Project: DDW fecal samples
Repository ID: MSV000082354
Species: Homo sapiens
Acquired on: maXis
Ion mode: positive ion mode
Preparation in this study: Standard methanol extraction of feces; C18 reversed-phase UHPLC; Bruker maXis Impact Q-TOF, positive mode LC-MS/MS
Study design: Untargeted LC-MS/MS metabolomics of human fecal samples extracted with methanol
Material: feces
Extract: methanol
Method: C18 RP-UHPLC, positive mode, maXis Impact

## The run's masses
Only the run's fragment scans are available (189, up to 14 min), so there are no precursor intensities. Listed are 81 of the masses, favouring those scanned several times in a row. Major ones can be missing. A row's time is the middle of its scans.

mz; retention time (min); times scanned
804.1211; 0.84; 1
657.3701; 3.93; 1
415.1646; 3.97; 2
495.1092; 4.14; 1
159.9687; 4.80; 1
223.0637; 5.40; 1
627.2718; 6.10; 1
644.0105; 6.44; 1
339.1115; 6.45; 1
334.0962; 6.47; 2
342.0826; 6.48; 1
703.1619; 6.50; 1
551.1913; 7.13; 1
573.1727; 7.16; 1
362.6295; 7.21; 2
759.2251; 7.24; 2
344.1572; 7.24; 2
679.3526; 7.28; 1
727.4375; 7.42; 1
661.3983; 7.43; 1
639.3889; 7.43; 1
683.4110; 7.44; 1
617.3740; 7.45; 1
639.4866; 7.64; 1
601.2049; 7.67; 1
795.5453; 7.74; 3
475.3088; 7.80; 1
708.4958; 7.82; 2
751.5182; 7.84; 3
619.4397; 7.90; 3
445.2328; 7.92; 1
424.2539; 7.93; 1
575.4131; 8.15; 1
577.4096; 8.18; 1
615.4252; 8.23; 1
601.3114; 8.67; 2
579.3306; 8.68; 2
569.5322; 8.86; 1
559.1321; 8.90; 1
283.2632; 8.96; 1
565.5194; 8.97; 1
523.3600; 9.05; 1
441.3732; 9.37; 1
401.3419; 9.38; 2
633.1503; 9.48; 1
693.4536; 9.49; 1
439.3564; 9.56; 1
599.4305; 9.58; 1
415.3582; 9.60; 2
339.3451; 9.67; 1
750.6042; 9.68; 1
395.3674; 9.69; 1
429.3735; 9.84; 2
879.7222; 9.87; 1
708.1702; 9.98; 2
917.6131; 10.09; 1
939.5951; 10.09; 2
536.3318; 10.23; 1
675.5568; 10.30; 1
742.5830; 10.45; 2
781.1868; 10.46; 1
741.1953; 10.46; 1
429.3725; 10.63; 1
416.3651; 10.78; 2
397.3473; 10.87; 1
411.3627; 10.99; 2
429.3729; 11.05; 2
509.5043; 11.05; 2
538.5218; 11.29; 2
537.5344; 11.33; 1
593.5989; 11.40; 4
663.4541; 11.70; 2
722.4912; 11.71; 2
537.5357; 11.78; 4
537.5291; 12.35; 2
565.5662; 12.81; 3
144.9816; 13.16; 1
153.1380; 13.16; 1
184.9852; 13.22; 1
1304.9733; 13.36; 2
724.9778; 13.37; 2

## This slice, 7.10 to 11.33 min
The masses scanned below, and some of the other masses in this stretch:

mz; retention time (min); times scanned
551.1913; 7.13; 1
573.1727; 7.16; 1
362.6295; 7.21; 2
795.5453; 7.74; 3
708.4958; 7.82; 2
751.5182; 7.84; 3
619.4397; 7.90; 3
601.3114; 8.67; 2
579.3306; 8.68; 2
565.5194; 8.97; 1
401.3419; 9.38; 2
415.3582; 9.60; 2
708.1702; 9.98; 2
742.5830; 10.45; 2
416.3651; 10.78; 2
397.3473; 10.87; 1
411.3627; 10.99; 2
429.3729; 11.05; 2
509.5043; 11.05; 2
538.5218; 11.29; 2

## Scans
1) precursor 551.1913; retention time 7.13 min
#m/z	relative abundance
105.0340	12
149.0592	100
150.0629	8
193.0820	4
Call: Composition C30H31O10+; not identified further. Confidence 0.99. Likely class: Benzene and substituted derivatives.
Peak formulas, by exact mass:
- 105.0340 C7H5O+
- 149.0592 C9H9O2+

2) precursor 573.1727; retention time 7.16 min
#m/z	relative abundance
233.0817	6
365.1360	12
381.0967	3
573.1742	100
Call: Likely formula C30H30O10 ([M+Na]+, ion C30H30NaO10+). Confidence 0.92. Likely class: Benzene and substituted derivatives. Another ion of the same compound would help confirm this.
Peak formulas, by exact mass:
- 233.0817 C13H13O4+
- 573.1742 precursor

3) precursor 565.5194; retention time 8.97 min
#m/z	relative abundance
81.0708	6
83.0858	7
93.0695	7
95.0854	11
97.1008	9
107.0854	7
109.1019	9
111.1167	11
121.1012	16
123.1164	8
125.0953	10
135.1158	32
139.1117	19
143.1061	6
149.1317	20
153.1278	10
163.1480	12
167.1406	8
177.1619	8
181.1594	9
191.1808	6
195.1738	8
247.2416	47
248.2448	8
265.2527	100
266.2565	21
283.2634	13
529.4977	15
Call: Composition C36H69O4+; not identified further. Confidence 1.00. Likely class: Fatty Acyls.
Peak formulas, by exact mass:
- 81.0708 C6H9+
- 83.0858 C6H11+
- 93.0695 C7H9+
- 95.0854 C7H11+
- 97.1008 C7H13+
- 107.0854 C8H11+
- 109.1019 C8H13+
- 111.1167 C8H15+
- 121.1012 C9H13+
- 123.1164 C9H15+
- 125.0953 C8H13O+
- 135.1158 C10H15+
- 139.1117 C9H15O+
- 143.1061 C8H15O2+
- 149.1317 C11H17+
- 153.1278 C10H17O+
- 163.1480 C12H19+
- 181.1594 C12H21O+
- 195.1738 C13H23O+
- 247.2416 C18H31+
- 265.2527 C18H33O+
- 283.2634 C18H35O2+
- 529.4977 C36H65O2+ (2 H2O lost)

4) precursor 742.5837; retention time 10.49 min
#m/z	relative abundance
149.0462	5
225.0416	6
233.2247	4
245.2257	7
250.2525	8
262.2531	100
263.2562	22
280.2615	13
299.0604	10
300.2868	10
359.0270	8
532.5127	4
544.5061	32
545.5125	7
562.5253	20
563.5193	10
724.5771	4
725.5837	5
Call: Likely formula C42H79NO9 ([M+H]+, ion C42H80NO9+). Confidence 0.98. Likely class: Sphingolipids.
Peak formulas, by exact mass:
- 245.2257 C18H29+
- 250.2525 C17H32N+
- 262.2531 C18H32N+
- 545.5125 C33H69O5+
- 563.5193 C40H67O+
- 724.5771 C42H78NO8+ (H2O lost)

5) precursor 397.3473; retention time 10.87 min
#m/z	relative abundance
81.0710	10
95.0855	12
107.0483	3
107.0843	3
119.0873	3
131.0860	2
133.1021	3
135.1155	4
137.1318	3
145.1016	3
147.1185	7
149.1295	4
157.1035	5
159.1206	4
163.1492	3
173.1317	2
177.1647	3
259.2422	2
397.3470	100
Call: Composition C28H45O+; not identified further. Confidence 0.97. Likely class: Steroids and steroid derivatives.
Peak formulas, by exact mass:
- 81.0710 C6H9+
- 95.0855 C7H11+
- 107.0483 C7H7O+
- 131.0860 C10H11+
- 133.1021 C10H13+
- 137.1318 C10H17+
- 145.1016 C11H13+
- 163.1492 C12H19+
- 173.1317 C13H17+
- 177.1647 C13H21+
- 259.2422 C19H31+
- 397.3470 precursor
Possible structures (probability):
- 0.21 C=C1CCC(O)CC1=CC=C1CCCC2(C)C1CCC2C(C)CCC(=C)C(C)C as [M+H]+
- 0.04 C=C1CC(=C)C(O)CC1=CC=C1CCCC2(C)C1CCC2C(C)CCCC(C)C as [M+H]+
- 0.04 C=C1C(=CC=C2CCCC3(C)C2CCC3C(C)CCC(C)C(C)C)CC(O)CC1O as [M+H-H2O]+
- 0.71 not listed

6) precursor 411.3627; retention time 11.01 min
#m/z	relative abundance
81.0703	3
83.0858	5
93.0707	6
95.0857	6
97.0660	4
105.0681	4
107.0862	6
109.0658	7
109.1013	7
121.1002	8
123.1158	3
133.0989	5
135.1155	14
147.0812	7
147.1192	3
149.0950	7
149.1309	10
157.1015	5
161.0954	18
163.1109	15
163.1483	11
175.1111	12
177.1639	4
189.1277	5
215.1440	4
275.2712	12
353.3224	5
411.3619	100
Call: Composition C29H47O+; not identified further. Confidence 1.00. Likely class: Steroids and steroid derivatives.
Peak formulas, by exact mass:
- 81.0703 C6H9+
- 83.0858 C6H11+
- 93.0707 C7H9+
- 95.0857 C7H11+
- 107.0862 C8H11+
- 109.0658 C7H9O+
- 109.1013 C8H13+
- 121.1002 C9H13+
- 123.1158 C9H15+
- 147.0812 C10H11O+
- 149.0950 C10H13O+
- 157.1015 C12H13+
- 161.0954 C11H13O+
- 163.1109 C11H15O+
- 163.1483 C12H19+
- 175.1111 C12H15O+
- 177.1639 C13H21+
- 189.1277 C13H17O+
- 215.1440 C15H19O+
- 353.3224 C26H41+ (C3H6O lost)
- 411.3619 precursor
Possible structures for C29H46O [M+H]+ (probability):
- 0.36 Stigmasta-4,6-dien-3-one, CCC(CCC(C)C1CCC2C3C=CC4=CC(=O)CCC4(C)C3CCC12C)C(C)C
- 0.06 Stigmasta-3,5-dien-7-one, CCC(CCC(C)C1CCC2C3C(=O)C=C4C=CCCC4(C)C3CCC12C)C(C)C
- 0.58 not listed

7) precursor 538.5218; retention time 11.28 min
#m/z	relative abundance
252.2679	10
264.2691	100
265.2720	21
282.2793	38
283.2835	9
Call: Level 3: Cer 18:1;O2/16:0 | C34H67NO3 | [M+H]+. Double-bond positions are not determined.
Peak formulas, by exact mass:
- 252.2679 C17H34N+
- 264.2691 C18H34N+
- 282.2793 C18H36NO+

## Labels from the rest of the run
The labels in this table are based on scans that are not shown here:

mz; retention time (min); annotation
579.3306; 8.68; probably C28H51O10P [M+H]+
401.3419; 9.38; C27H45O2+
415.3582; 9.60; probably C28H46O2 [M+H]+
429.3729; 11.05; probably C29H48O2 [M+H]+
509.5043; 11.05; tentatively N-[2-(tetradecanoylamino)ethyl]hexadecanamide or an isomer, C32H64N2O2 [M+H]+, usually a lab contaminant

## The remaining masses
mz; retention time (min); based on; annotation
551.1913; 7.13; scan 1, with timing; probably [M+H]+ of the molecule that gives 573.1727 (C30H30O10)
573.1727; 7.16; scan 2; probably C30H30O10 [M+Na]+
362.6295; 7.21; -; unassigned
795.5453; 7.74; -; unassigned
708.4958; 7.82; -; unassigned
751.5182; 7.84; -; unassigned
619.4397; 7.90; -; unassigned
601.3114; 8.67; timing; probably [M+Na]+ of the molecule that gives 579.3306 (C28H51O10P)
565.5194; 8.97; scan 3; C36H69O4+
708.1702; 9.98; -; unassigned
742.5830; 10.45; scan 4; probably C42H79NO9 [M+H]+
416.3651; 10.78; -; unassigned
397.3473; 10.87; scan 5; C28H45O+
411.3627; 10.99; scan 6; C29H47O+
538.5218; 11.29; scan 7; Cer 18:1;O2/16:0, C34H67NO3 [M+H]+

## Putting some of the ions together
- At 7.16 min, 2 masses probably come from one molecule, C30H30O10: 573.1727 [M+Na]+ and 551.1913 [M+H]+.
- At 8.68 min, 2 masses probably come from one molecule, C28H51O10P: 579.3306 [M+H]+ and 601.3114 [M+Na]+.